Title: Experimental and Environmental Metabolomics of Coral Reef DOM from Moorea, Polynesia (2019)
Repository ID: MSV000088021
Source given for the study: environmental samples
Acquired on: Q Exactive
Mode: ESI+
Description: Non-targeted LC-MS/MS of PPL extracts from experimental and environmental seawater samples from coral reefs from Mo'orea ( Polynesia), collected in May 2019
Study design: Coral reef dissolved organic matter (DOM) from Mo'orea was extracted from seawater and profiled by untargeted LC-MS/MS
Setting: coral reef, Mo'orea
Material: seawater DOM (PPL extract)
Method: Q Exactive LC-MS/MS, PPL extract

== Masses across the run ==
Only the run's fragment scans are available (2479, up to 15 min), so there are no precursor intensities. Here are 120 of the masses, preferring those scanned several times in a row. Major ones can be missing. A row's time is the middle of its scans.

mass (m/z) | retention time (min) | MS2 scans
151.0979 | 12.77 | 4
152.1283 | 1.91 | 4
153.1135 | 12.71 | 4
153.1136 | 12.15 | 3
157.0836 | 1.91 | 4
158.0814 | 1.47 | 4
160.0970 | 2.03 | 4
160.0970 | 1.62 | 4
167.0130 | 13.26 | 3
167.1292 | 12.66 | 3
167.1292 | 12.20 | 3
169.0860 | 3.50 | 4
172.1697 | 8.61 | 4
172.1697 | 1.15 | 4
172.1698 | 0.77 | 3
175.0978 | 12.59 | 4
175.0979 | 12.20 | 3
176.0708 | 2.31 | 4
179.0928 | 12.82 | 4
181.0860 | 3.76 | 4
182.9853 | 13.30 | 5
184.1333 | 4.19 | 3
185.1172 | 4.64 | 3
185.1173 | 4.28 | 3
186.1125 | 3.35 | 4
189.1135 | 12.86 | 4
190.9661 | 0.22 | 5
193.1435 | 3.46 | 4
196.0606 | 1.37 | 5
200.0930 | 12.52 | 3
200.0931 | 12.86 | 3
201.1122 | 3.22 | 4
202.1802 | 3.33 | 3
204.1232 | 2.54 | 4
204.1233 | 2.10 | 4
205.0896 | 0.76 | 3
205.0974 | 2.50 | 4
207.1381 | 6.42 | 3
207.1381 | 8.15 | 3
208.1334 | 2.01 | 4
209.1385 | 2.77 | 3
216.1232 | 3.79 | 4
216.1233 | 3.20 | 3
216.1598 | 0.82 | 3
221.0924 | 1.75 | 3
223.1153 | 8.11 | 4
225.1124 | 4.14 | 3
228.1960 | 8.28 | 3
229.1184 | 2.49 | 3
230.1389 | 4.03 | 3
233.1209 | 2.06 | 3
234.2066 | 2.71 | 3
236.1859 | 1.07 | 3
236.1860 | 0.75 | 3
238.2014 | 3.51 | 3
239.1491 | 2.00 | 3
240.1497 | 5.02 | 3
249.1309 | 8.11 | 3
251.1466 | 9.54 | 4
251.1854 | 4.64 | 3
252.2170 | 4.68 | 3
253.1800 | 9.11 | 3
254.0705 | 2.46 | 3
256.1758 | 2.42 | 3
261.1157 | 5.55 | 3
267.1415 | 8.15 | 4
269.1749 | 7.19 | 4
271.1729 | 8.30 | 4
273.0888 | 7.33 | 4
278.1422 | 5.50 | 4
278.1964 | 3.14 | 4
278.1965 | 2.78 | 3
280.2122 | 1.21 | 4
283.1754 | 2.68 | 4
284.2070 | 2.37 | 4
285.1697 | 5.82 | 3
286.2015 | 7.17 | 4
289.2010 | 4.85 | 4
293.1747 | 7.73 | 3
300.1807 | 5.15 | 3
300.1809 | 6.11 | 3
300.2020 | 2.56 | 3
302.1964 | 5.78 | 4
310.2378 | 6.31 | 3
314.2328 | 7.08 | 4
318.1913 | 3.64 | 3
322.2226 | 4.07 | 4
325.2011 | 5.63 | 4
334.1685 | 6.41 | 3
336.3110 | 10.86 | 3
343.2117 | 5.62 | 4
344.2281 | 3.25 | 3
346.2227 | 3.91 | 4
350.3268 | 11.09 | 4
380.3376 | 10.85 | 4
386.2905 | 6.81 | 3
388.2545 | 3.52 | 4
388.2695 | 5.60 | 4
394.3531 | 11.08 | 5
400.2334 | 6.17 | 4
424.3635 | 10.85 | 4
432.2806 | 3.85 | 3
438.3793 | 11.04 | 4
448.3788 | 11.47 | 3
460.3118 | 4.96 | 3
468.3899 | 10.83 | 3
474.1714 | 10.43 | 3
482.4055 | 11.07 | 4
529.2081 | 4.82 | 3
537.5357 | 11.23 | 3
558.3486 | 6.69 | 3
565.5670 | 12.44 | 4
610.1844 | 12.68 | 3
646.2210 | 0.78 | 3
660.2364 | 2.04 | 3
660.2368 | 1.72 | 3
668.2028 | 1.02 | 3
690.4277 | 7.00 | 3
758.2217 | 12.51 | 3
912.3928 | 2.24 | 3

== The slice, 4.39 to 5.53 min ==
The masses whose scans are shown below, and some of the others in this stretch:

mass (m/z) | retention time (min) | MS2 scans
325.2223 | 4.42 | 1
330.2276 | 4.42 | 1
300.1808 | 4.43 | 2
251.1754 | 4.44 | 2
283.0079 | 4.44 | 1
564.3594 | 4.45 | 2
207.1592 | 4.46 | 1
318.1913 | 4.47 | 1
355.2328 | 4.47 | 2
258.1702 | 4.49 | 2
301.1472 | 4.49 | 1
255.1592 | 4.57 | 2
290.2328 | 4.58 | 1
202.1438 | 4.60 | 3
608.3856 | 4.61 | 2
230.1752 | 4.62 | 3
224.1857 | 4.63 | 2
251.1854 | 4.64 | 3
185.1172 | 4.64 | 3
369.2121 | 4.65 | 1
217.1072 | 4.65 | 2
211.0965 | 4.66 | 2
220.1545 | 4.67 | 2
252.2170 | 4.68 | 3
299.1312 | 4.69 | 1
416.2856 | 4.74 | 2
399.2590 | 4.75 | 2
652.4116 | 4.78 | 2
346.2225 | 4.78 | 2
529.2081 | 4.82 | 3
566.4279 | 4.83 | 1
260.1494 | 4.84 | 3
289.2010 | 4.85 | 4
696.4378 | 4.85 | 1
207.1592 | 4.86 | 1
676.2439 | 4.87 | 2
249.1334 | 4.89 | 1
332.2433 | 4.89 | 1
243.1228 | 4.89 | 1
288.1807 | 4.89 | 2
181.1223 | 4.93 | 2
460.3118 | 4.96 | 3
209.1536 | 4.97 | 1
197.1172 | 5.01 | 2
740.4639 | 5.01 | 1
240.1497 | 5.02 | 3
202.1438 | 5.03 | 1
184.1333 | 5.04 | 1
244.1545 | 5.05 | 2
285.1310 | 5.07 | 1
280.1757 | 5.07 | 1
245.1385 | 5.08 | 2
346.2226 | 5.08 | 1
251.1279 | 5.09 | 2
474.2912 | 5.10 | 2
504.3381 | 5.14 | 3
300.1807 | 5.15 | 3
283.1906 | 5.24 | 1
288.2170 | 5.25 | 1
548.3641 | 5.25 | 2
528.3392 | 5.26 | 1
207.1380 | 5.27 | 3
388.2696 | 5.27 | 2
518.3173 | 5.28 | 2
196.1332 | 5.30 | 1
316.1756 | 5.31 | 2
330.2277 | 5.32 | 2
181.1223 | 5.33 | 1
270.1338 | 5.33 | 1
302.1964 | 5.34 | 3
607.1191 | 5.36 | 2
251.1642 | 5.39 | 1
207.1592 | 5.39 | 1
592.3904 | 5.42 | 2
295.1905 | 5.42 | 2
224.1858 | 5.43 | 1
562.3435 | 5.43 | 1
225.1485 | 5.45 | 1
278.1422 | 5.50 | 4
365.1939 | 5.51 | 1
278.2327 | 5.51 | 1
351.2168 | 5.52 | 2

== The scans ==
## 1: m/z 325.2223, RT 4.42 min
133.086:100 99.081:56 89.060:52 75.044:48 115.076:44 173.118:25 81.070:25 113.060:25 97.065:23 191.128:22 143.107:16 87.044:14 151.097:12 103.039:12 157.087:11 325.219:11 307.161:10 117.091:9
C15H33O7+; most likely C15H32O7 as [M+H]+. No structure assigned.
Peaks:
  75.044 C3H7O2+
  81.070 C6H9+
  87.044 C4H7O2+
  89.060 C4H9O2+
  97.065 C6H9O+
  99.081 C6H11O+
  103.039 C4H7O3+
  113.060 C6H9O2+
  115.076 C6H11O2+
  117.091 C6H13O2+
  133.086 C6H13O3+
  143.107 C8H15O2+
  151.097 C6H15O4+
  157.087 C8H13O3+
  173.118 C9H17O3+
  191.128 C9H19O4+
  325.219 precursor

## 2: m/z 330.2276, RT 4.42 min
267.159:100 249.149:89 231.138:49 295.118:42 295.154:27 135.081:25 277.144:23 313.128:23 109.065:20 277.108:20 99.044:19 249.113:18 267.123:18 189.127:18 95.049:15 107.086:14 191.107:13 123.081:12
C17H32NO5+; most likely C17H28O5 as [M+NH4]+. No structure assigned.
Peaks:
  95.049 C6H7O+
  99.044 C5H7O2+
  107.086 C8H11+
  109.065 C7H9O+
  123.081 C8H11O+
  135.081 C9H11O+
  231.138 C15H19O2+
  249.149 C15H21O3+
  267.159 C15H23O4+

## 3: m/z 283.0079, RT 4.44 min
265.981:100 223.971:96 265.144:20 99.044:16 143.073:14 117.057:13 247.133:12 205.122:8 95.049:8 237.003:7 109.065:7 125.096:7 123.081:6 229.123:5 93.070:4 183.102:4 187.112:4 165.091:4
C11H12BrN2O2+; most likely C11H11BrN2O2 as [M+H]+. No structure assigned.
Peaks:
  93.070 C7H9+
  95.049 C6H7O+
  99.044 C5H7O2+
  109.065 C7H9O+
  117.057 C8H7N+•
  123.081 C8H11O+
  143.073 C10H9N+•
  223.971 C9H7BrNO+ (loss of C2H5NO)
  237.003 C10H10BrN2+ (loss of CH2O2)
  265.981 C11H9BrNO2+ (loss of NH3)
Possible structures for C11H11BrN2O2 [M+H]+ (probability):
  5-Bromo-tryptophan, NC(Cc1c[nH]c2ccc(Br)cc12)C(=O)O, p=0.21
  2-amino-3-(6-bromo-1H-indol-3-yl)propanoic acid, NC(Cc1c[nH]c2cc(Br)ccc12)C(=O)O, p=0.18
  other, p=0.61

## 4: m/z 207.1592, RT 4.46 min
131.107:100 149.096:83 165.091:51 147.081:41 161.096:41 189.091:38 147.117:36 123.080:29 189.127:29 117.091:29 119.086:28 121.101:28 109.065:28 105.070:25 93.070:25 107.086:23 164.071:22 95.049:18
C10H23O4+; most likely C10H22O4 as [M+H]+. No structure assigned.

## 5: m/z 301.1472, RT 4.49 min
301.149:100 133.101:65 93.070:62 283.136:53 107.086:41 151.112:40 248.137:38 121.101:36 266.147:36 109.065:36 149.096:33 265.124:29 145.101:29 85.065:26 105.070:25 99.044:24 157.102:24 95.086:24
Losses from the precursor: H2O to 283.136. Formula candidates: C15H25O4S+ 0.86. Assuming C15H25O4S+: assigned product ions: 283.136 C15H23O3S+, 157.102 C12H13+, 151.112 C10H15O+, 149.096 C10H13O+, 145.101 C11H13+, 133.101 C10H13+, 109.065 C7H9O+, 107.086 C8H11+, 105.070 C8H9+, 99.044 C5H7O2+, 95.086 C7H11+, 93.070 C7H9+, 85.065 C5H9O+.

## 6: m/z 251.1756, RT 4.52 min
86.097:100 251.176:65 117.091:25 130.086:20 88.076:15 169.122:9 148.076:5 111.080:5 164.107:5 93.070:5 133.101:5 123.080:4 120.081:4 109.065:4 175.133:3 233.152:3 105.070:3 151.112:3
C14H22N2O2, [M+H]+: Lidocaine-N-Oxide or an isomer (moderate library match). C(C)[N+]([O-])(CC)CC(=O)Nc1c(C)cccc1C.
Peaks:
  86.097 C5H12N+
  88.076 C4H10NO+
  120.081 C8H10N+
  130.086 C6H12NO2+
  148.076 C9H10NO+
  164.107 C10H14NO+ (loss of C4H9NO)
  251.176 precursor

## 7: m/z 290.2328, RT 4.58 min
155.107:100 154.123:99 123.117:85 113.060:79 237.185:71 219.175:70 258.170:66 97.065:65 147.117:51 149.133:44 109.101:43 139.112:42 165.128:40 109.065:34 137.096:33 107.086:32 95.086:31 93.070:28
Best ion formula, uncertain: C15H32NO4+.
Peaks:
  93.070 C7H9+
  95.086 C7H11+
  97.065 C6H9O+
  107.086 C8H11+
  109.065 C7H9O+
  109.101 C8H13+
  113.060 C6H9O2+
  123.117 C9H15+
  137.096 C9H13O+
  139.112 C9H15O+
  147.117 C11H15+
  149.133 C11H17+
  154.123 C9H16NO+
  155.107 C9H15O2+
  219.175 C15H23O+
  237.185 C15H25O2+ (loss of 2 H2O + NH3)

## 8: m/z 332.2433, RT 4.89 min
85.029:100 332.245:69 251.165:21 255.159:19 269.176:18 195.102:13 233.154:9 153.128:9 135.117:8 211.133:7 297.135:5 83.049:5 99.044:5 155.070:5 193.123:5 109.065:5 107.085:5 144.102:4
Level 3: CAR 10:0;O | C17H33NO5 | [M+H]+.
Peaks:
  83.049 C5H7O+
  85.029 C4H5O2+
  99.044 C5H7O2+
  107.085 C8H11+
  109.065 C7H9O+
  135.117 C10H15+
  144.102 C7H14NO2+
  153.128 C10H17O+
  155.070 C8H11O3+
  233.154 C15H21O2+
  251.165 C15H23O3+
  255.159 C14H23O4+
  269.176 C15H25O4+
  332.245 precursor

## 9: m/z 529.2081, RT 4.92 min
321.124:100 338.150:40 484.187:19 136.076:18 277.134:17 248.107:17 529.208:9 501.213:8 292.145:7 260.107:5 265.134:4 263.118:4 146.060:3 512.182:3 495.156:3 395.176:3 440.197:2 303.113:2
C29H29N4O6+; most likely C29H28N4O6 as [M+H]+. No structure assigned.
Peaks:
  136.076 C8H10NO+
  248.107 C17H14NO+
  260.107 C18H14NO+
  265.134 C17H17N2O+
  277.134 C18H17N2O+
  292.145 C18H18N3O+
  321.124 C19H17N2O3+
  338.150 C19H20N3O3+
  484.187 C28H26N3O5+ (loss of CH3NO)
  501.213 C28H29N4O5+ (loss of CO)
  529.208 precursor
Possible structures for C29H28N4O6 [M+H]+ (probability):
  NC1Cc2ccc(O)c(c2)-c2ccc3[nH]cc(c3c2)CC(C(=O)O)NC(=O)C(Cc2ccc(O)cc2)NC1=O (in silico), p=0.07
  NC1Cc2ccc(O)c(c2)-n2cc(c3ccccc32)CC(C(=O)O)NC(=O)C(Cc2ccc(O)cc2)NC1=O, p=0.05
  other, p=0.88

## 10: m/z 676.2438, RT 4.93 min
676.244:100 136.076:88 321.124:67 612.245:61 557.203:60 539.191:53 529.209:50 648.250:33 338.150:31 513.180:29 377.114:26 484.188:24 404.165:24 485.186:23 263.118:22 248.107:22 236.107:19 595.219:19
C34H38N5O8S+; most likely C34H37N5O8S as [M+H]+. No structure assigned.
Peaks:
  136.076 C8H10NO+
  529.209 C29H29N4O6+
  557.203 C30H29N4O7+
  595.219 C33H31N4O7+
  612.245 C33H34N5O7+ (loss of CH4OS)
  648.250 C33H38N5O7S+ (loss of CO)
  676.244 precursor

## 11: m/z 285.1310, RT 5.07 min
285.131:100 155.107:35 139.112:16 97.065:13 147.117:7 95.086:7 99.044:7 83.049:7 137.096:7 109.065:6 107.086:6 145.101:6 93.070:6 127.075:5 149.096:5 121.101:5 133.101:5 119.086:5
Probably MG 9:1;O2, C12H22O6, as [M+Na]+. This ion alone may not settle the call.
Peaks:
  83.049 C5H7O+
  93.070 C7H9+
  95.086 C7H11+
  97.065 C6H9O+
  99.044 C5H7O2+
  107.086 C8H11+
  109.065 C7H9O+
  119.086 C9H11+
  127.075 C7H11O2+
  133.101 C10H13+
  137.096 C9H13O+
  139.112 C9H15O+
  145.101 C11H13+
  147.117 C11H15+
  149.096 C10H13O+
  155.107 C9H15O2+
  285.131 precursor

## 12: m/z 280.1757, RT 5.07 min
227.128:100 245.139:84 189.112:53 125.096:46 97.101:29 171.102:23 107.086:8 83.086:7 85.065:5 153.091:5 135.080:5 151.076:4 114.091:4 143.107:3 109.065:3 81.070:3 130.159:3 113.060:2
Comes out with scan 11, and together they fit one molecule, C12H22O6, as [M+Na]+ there and [M+NH4]+ here. So this ion is probably C12H26NO6+.
Peaks:
  83.086 C6H11+
  85.065 C5H9O+
  97.101 C7H13+
  107.086 C8H11+
  125.096 C8H13O+
  135.080 C9H11O+
  151.076 C9H11O2+
  153.091 C9H13O2+
  171.102 C9H15O3+
  189.112 C9H17O4+ (loss of C3H9NO2)
  227.128 C12H19O4+ (loss of 2 H2O + NH3)
  245.139 C12H21O5+ (loss of H2O + NH3)

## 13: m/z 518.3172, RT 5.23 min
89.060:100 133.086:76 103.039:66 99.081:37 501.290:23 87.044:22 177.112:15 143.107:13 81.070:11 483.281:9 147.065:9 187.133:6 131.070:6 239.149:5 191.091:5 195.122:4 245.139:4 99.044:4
C22H48NO12+; most likely C22H44O12 as [M+NH4]+. No structure assigned.
Peaks:
  81.070 C6H9+
  87.044 C4H7O2+
  89.060 C4H9O2+
  99.081 C6H11O+
  103.039 C4H7O3+
  131.070 C6H11O3+
  133.086 C6H13O3+
  143.107 C8H15O2+
  147.065 C6H11O4+
  177.112 C8H17O4+
  187.133 C10H19O3+
  191.091 C8H15O5+
  195.122 C8H19O5+
  239.149 C10H23O6+
  245.139 C12H21O5+
  483.281 C22H43O11+ (loss of H2O + NH3)
  501.290 C22H45O12+ (loss of NH3)

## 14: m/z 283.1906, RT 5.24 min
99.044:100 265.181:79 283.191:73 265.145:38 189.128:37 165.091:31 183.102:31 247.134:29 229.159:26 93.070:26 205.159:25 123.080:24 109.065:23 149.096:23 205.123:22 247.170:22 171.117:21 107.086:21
C16H27O4+; most likely C16H26O4 as [M+H]+. No structure assigned.
Peaks:
  93.070 C7H9+
  99.044 C5H7O2+
  107.086 C8H11+
  109.065 C7H9O+
  123.080 C8H11O+
  149.096 C10H13O+
  165.091 C10H13O2+
  171.117 C13H15+
  183.102 C10H15O3+
  189.128 C13H17O+
  205.123 C13H17O2+
  205.159 C14H21O+ (loss of C2H6O3)
  229.159 C16H21O+ (loss of 3 H2O)
  247.170 C16H23O2+ (loss of 2 H2O)
  265.181 C16H25O3+ (loss of H2O)
  283.191 precursor

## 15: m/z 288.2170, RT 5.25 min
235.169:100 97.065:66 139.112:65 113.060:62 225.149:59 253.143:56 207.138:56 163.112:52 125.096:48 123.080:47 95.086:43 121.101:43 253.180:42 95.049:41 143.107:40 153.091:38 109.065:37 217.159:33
C15H30NO4+; most likely C15H26O4 as [M+NH4]+. No structure assigned.
Peaks:
  95.049 C6H7O+
  95.086 C7H11+
  97.065 C6H9O+
  109.065 C7H9O+
  113.060 C6H9O2+
  123.080 C8H11O+
  125.096 C8H13O+
  139.112 C9H15O+
  143.107 C8H15O2+
  153.091 C9H13O2+
  207.138 C13H19O2+
  217.159 C15H21O+
  225.149 C13H21O3+
  235.169 C15H23O2+ (loss of 2 H2O + NH3)
  253.180 C15H25O3+ (loss of H2O + NH3)

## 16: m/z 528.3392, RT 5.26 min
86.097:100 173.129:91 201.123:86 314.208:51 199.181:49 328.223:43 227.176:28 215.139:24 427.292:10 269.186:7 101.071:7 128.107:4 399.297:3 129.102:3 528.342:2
C25H46N5O7+; most likely C25H45N5O7 as [M+H]+. No structure assigned.
Peaks:
  86.097 C5H12N+
  101.071 C4H9N2O+
  173.129 C8H17N2O2+
  199.181 C11H23N2O+
  201.123 C9H17N2O3+
  215.139 C10H19N2O3+
  227.176 C12H23N2O2+
  269.186 C14H25N2O3+
  314.208 C15H28N3O4+
  328.223 C16H30N3O4+
  427.292 C21H39N4O5+
  528.342 precursor

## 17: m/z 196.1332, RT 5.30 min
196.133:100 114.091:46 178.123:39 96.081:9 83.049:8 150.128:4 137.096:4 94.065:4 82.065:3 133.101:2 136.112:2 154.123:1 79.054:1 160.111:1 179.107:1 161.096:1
The ion is C11H18NO2+.
Peaks:
  82.065 C5H8N+
  83.049 C5H7O+
  94.065 C6H8N+
  96.081 C6H10N+
  114.091 C6H12NO+ (loss of C5H6O)
  133.101 C10H13+ (loss of CH5NO2)
  137.096 C9H13O+ (loss of C2H5NO)
  150.128 C10H16N+ (loss of CH2O2)
  178.123 C11H16NO+ (loss of H2O)
  196.133 precursor

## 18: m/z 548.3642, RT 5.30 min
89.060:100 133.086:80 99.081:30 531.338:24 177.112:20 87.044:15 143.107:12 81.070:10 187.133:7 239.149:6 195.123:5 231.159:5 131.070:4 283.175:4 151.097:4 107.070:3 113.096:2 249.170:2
Level 3: related to the [M+NH4]+ ion of undecaethylene glycol, OCCOCCOCCOCCOCCOCCOCCOCCOCCOCCOCCO, with +C2H4 (+28.0313 Da). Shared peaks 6, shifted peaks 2. That gives C24H50O12 ([M+NH4]+). The link is tentative.
Peaks:
  87.044 C4H7O2+
  89.060 C4H9O2+
  131.070 C6H11O3+
  133.086 C6H13O3+
  177.112 C8H17O4+
  249.170 C12H25O5+
  531.338 C24H51O12+ (loss of NH3)

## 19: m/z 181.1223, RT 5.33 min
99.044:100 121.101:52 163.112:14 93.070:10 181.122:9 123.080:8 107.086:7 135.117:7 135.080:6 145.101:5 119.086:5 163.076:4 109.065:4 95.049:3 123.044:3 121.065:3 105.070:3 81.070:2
The ion is C11H17O2+.
Peaks:
  93.070 C7H9+ (loss of C4H8O2)
  99.044 C5H7O2+ (loss of C6H10)
  107.086 C8H11+ (loss of C3H6O2)
  109.065 C7H9O+ (loss of C4H8O)
  119.086 C9H11+ (loss of C2H6O2)
  123.080 C8H11O+ (loss of C3H6O)
  135.080 C9H11O+ (loss of C2H6O)
  135.117 C10H15+ (loss of CH2O2)
  145.101 C11H13+ (loss of 2 H2O)
  163.112 C11H15O+ (loss of H2O)
  181.122 precursor

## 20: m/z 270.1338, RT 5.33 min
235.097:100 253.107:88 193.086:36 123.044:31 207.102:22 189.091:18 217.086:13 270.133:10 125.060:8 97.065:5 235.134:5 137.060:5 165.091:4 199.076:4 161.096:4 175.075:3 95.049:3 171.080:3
C13H20NO5+; most likely C13H16O5 as [M+NH4]+. No structure assigned.
Peaks:
  97.065 C6H9O+
  123.044 C7H7O2+
  125.060 C7H9O2+
  137.060 C8H9O2+
  189.091 C12H13O2+
  193.086 C11H13O3+ (loss of C2H7NO2)
  207.102 C12H15O3+ (loss of CH5NO2)
  217.086 C13H13O3+ (loss of 2 H2O + NH3)
  235.097 C13H15O4+ (loss of H2O + NH3)
  253.107 C13H17O5+ (loss of NH3)
  270.133 precursor

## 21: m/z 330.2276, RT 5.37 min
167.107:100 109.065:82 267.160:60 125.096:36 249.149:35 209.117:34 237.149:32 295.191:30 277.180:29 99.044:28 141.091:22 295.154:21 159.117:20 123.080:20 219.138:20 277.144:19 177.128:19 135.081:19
C17H32NO5+; most likely C17H28O5 as [M+NH4]+. No structure assigned.
Peaks:
  99.044 C5H7O2+
  109.065 C7H9O+
  123.080 C8H11O+
  125.096 C8H13O+
  135.081 C9H11O+
  141.091 C8H13O2+
  159.117 C12H15+
  167.107 C10H15O2+
  177.128 C12H17O+
  219.138 C14H19O2+
  237.149 C14H21O3+
  249.149 C15H21O3+
  267.160 C15H23O4+
  277.180 C17H25O3+ (loss of 2 H2O + NH3)
  295.191 C17H27O4+ (loss of H2O + NH3)

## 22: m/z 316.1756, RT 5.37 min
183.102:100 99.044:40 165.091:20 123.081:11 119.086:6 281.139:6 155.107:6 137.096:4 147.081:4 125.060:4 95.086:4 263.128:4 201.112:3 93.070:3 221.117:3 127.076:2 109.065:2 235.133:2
C15H26NO6+; most likely C15H22O6 as [M+NH4]+. No structure assigned.
Peaks:
  95.086 C7H11+
  99.044 C5H7O2+
  119.086 C9H11+
  123.081 C8H11O+
  125.060 C7H9O2+
  137.096 C9H13O+
  147.081 C10H11O+
  155.107 C9H15O2+
  165.091 C10H13O2+
  183.102 C10H15O3+
  281.139 C15H21O5+ (loss of H2O + NH3)

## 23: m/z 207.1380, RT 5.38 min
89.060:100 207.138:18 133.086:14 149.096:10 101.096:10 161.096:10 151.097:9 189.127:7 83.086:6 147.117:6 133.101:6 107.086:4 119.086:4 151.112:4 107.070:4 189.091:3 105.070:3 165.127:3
The ion is C13H19O2+.
Peaks:
  83.086 C6H11+
  101.096 C6H13O+
  107.086 C8H11+
  119.086 C9H11+ (loss of C4H8O2)
  133.101 C10H13+ (loss of C3H6O2)
  147.117 C11H15+ (loss of C2H4O2)
  149.096 C10H13O+ (loss of C3H6O)
  161.096 C11H13O+ (loss of C2H6O)
  189.127 C13H17O+ (loss of H2O)
  207.138 precursor

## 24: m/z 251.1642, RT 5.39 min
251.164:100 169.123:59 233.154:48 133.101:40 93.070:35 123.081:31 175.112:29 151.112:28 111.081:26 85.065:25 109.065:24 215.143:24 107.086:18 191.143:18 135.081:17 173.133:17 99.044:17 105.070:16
C15H23O3+; most likely C15H22O3 as [M+H]+. No structure assigned.
Peaks:
  85.065 C5H9O+
  93.070 C7H9+
  99.044 C5H7O2+
  105.070 C8H9+
  107.086 C8H11+
  109.065 C7H9O+
  111.081 C7H11O+
  123.081 C8H11O+
  133.101 C10H13+
  135.081 C9H11O+
  151.112 C10H15O+
  169.123 C10H17O2+ (loss of C5H6O)
  173.133 C13H17+ (loss of C2H6O3)
  175.112 C12H15O+ (loss of C3H8O2)
  191.143 C13H19O+ (loss of C2H4O2)
  215.143 C15H19O+ (loss of 2 H2O)
  233.154 C15H21O2+ (loss of H2O)
  251.164 precursor

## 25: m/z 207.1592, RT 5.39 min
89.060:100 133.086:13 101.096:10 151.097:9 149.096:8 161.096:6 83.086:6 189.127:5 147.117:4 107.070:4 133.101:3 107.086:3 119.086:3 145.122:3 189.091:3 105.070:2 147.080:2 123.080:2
[M+H]+ of C10H22O4; probably Triethylene glycol monobutyl ether, CCCCOCCOCCOCCO or a near isomer. Class: Organooxygen compounds.
Peaks:
  83.086 C6H11+
  89.060 C4H9O2+
  101.096 C6H13O+
  133.086 C6H13O3+ (loss of C4H10O)
  151.097 C6H15O4+ (loss of C4H8)
Possible structures for C10H22O4 [M+H]+ (probability):
  Triethylene glycol monobutyl ether, CCCCOCCOCCOCCO, p=0.18
  other, p=0.82

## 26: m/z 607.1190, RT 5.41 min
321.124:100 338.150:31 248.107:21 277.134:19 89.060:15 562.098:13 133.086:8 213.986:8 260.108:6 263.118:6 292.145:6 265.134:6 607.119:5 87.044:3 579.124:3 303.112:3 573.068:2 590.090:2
Losses from the precursor: CH3NO to 562.098. Low-mass fragments fit 133.086 C6H13O3+, 89.060 C4H9O2+. Formula candidates: C21H27N4O15S+ 0.17.

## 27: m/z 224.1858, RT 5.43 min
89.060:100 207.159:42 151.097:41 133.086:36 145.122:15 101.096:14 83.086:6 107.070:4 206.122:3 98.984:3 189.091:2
Elutes with scan 25, and together they fit one molecule, C10H22O4, as [M+H]+ there and [M+NH4]+ here. Best structure, with high confidence: Triethylene glycol monobutyl ether, CCCCOCCOCCOCCO (C10H22O4, [M+NH4]+). Class: Organooxygen compounds.
Peaks:
  83.086 C6H11+
  89.060 C4H9O2+ (*CCOCCO)
  101.096 C6H13O+ (*CCOCCCC)
  145.122 C8H17O2+ (*CCOCCOCCCC)
  151.097 C6H15O4+ (*OCCOCCOCCO)
  207.159 C10H23O4+ (loss of NH3)
Possible structures for C10H22O4 [M+NH4]+ (probability):
  Triethylene glycol monobutyl ether, CCCCOCCOCCOCCO, p=0.96
  other, p=0.04

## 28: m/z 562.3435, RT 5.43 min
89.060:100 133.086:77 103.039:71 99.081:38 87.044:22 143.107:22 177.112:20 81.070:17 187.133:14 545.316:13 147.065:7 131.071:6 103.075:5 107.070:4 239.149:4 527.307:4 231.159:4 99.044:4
C24H52NO13+; most likely C24H48O13 as [M+NH4]+. No structure assigned.
Peaks:
  81.070 C6H9+
  87.044 C4H7O2+
  89.060 C4H9O2+
  99.081 C6H11O+
  103.039 C4H7O3+
  103.075 C5H11O2+
  107.070 C4H11O3+
  131.071 C6H11O3+
  133.086 C6H13O3+
  143.107 C8H15O2+
  147.065 C6H11O4+
  177.112 C8H17O4+
  187.133 C10H19O3+
  239.149 C10H23O6+

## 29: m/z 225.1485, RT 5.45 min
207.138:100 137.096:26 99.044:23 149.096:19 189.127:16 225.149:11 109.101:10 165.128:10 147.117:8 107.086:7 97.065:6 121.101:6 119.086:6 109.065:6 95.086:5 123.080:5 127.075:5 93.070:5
C13H21O3+; most likely C13H20O3 as [M+H]+. No structure assigned.
Peaks:
  93.070 C7H9+
  95.086 C7H11+
  97.065 C6H9O+
  99.044 C5H7O2+
  107.086 C8H11+
  109.065 C7H9O+
  109.101 C8H13+
  119.086 C9H11+
  123.080 C8H11O+
  127.075 C7H11O2+ (loss of C6H10O)
  137.096 C9H13O+ (loss of C4H8O2)
  147.117 C11H15+ (loss of C2H6O3)
  149.096 C10H13O+ (loss of C3H8O2)
  165.128 C11H17O+ (loss of C2H4O2)
  189.127 C13H17O+ (loss of 2 H2O)
  207.138 C13H19O2+ (loss of H2O)
  225.149 precursor

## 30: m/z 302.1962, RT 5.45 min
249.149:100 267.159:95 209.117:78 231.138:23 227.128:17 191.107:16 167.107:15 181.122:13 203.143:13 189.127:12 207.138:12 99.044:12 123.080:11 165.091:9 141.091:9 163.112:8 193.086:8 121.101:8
The ion is C15H28NO5+.
Peaks:
  99.044 C5H7O2+
  123.080 C8H11O+
  141.091 C8H13O2+
  163.112 C11H15O+
  165.091 C10H13O2+
  167.107 C10H15O2+
  181.122 C11H17O2+
  189.127 C13H17O+
  191.107 C12H15O2+
  203.143 C14H19O+
  207.138 C13H19O2+
  209.117 C12H17O3+
  227.128 C12H19O4+ (loss of C3H9NO)
  231.138 C15H19O2+
  249.149 C15H21O3+ (loss of 2 H2O + NH3)
  267.159 C15H23O4+ (loss of H2O + NH3)

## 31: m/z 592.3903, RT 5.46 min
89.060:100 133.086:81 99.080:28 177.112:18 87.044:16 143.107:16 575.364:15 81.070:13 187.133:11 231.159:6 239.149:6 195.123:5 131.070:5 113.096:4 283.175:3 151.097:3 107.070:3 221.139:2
C26H58NO13+; most likely C26H54O13 as [M+NH4]+. No structure assigned.
Peaks:
  81.070 C6H9+
  87.044 C4H7O2+
  89.060 C4H9O2+
  99.080 C6H11O+
  131.070 C6H11O3+
  133.086 C6H13O3+
  143.107 C8H15O2+
  177.112 C8H17O4+
  187.133 C10H19O3+
  195.123 C8H19O5+
  231.159 C12H23O4+
  239.149 C10H23O6+
  575.364 C26H55O13+ (loss of NH3)

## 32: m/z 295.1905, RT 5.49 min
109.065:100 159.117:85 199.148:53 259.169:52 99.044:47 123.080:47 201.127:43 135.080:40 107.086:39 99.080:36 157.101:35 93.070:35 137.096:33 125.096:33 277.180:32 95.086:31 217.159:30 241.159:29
The ion is C17H27O4+.
Peaks:
  93.070 C7H9+
  95.086 C7H11+
  99.044 C5H7O2+
  99.080 C6H11O+
  107.086 C8H11+
  109.065 C7H9O+
  123.080 C8H11O+
  125.096 C8H13O+
  135.080 C9H11O+
  137.096 C9H13O+
  157.101 C12H13+
  159.117 C12H15+
  199.148 C15H19+
  201.127 C14H17O+
  217.159 C15H21O+ (loss of C2H6O3)
  241.159 C17H21O+ (loss of 3 H2O)
  259.169 C17H23O2+ (loss of 2 H2O)
  277.180 C17H25O3+ (loss of H2O)

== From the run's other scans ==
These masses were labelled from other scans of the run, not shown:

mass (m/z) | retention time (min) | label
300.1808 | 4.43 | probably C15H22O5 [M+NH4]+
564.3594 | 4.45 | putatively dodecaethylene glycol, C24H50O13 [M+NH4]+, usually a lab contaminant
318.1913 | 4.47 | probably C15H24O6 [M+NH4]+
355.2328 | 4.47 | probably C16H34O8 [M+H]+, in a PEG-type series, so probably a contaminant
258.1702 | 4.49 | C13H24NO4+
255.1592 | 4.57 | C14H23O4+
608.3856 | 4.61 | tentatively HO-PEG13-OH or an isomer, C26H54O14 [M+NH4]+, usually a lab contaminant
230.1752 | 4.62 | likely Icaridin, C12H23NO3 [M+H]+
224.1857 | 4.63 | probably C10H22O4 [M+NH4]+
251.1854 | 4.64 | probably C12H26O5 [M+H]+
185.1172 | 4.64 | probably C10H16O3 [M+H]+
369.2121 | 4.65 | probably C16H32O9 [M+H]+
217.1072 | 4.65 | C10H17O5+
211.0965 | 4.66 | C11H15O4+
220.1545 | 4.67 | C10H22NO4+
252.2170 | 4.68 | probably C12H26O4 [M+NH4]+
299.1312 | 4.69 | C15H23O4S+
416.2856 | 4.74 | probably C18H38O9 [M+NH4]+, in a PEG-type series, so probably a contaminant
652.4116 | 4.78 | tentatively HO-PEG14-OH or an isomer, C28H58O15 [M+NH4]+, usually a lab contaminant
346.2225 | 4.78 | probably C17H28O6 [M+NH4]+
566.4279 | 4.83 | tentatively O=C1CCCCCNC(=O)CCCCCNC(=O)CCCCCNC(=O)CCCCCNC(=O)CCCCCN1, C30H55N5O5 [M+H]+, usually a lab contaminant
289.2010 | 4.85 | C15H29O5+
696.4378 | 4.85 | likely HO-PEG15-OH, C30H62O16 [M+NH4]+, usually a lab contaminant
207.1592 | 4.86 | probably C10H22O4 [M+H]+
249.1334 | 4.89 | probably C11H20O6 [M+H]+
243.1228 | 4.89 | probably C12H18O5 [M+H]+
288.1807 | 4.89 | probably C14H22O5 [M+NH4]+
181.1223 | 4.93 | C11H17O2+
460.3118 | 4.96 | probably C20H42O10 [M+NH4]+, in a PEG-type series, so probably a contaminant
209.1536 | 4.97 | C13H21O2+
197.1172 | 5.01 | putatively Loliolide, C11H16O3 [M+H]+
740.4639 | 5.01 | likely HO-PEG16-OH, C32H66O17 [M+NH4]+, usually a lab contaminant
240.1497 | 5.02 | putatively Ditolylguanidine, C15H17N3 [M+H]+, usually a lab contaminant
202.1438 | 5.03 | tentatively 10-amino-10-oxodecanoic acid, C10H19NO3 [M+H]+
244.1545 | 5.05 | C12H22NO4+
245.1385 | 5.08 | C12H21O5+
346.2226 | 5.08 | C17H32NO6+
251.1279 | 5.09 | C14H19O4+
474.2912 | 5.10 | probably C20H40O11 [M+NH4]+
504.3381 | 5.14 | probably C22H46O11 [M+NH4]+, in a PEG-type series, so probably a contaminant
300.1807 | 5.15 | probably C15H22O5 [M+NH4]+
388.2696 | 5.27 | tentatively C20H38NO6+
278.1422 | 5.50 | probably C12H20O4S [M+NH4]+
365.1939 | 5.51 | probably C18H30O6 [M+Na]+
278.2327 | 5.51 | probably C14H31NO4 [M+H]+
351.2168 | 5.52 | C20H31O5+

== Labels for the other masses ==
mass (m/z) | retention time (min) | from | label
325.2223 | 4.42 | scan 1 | probably C15H32O7 [M+H]+
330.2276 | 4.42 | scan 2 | probably C17H28O5 [M+NH4]+
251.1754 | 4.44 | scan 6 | tentatively Lidocaine-N-Oxide or an isomer, C14H22N2O2 [M+H]+
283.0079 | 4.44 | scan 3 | probably C11H11BrN2O2 [M+H]+
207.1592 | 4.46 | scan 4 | probably C10H22O4 [M+H]+
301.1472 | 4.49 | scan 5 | unassigned
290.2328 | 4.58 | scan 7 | tentatively C15H32NO4+
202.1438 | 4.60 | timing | probably [M+NH4]+ of the molecule that gives 185.1172 (C10H16O3)
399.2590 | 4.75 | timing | probably [M+H]+ of the molecule that gives 416.2856 (C18H38O9), in a PEG-type series, so probably a contaminant
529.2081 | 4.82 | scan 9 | probably C29H28N4O6 [M+H]+
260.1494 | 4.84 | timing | probably [M+NH4]+ of the molecule that gives 243.1228 (C12H18O5)
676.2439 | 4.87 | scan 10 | probably C34H37N5O8S [M+H]+
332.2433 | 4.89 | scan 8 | CAR 10:0;O, C17H33NO5 [M+H]+
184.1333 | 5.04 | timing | probably [M+H-H2O]+ of the molecule that gives 202.1438 (tentatively 10-amino-10-oxodecanoic acid)
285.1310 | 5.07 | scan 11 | likely MG 9:1;O2, C12H22O6 [M+Na]+
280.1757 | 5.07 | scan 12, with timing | probably [M+NH4]+ of the molecule that gives 285.1310 (likely MG 9:1;O2)
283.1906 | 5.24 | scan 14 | probably C16H26O4 [M+H]+
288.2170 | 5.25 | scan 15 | probably C15H26O4 [M+NH4]+
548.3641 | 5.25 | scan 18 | probably C24H50O12 [M+NH4]+, in a PEG-type series, so probably a contaminant
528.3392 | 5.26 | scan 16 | probably C25H45N5O7 [M+H]+
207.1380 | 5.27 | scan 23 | C13H19O2+
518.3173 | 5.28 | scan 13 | probably C22H44O12 [M+NH4]+
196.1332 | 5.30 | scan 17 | C11H18NO2+
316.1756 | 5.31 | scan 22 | probably C15H22O6 [M+NH4]+
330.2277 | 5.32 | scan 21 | probably C17H28O5 [M+NH4]+
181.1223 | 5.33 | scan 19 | C11H17O2+
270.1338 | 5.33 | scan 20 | probably C13H16O5 [M+NH4]+
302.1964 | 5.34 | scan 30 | C15H28NO5+
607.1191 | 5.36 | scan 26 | unassigned
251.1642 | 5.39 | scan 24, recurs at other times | probably C15H22O3 [M+H]+ (perhaps background, or a peak's tail)
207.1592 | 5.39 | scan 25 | likely Triethylene glycol monobutyl ether or an isomer, C10H22O4 [M+H]+, usually a lab contaminant
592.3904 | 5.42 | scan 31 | probably C26H54O13 [M+NH4]+, in a PEG-type series, so probably a contaminant
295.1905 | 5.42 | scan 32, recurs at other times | C17H27O4+ (perhaps background, or a peak's tail)
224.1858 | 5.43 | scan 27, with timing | probably [M+NH4]+ of the molecule that gives 207.1592 (likely Triethylene glycol monobutyl ether or an isomer), usually a lab contaminant
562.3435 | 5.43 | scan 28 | probably C24H48O13 [M+NH4]+
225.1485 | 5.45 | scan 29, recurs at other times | probably C13H20O3 [M+H]+ (perhaps background, or a peak's tail)

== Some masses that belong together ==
- At 4.64 min, 2 masses probably come from one molecule, C10H16O3: 185.1172 [M+H]+ and 202.1438 [M+NH4]+.
- At 4.74 min, 2 masses probably come from one molecule, C18H38O9, in a PEG-type series, so probably a contaminant: 416.2856 [M+NH4]+ and 399.2590 [M+H]+.
- At 4.89 min, 2 masses probably come from one molecule, C12H18O5: 243.1228 [M+H]+ and 260.1494 [M+NH4]+.
- At 5.03 min, 2 masses probably come from one molecule, tentatively 10-amino-10-oxodecanoic acid (C10H19NO3): 202.1438 [M+H]+ and 184.1333 [M+H-H2O]+.
- At 5.07 min, 2 masses probably come from one molecule, likely MG 9:1;O2 (C12H22O6): 285.1310 [M+Na]+ and 280.1757 [M+NH4]+.
- At 5.39 min, 2 masses probably come from one molecule, likely Triethylene glycol monobutyl ether or an isomer (C10H22O4), usually a lab contaminant: 207.1592 [M+H]+ and 224.1858 [M+NH4]+.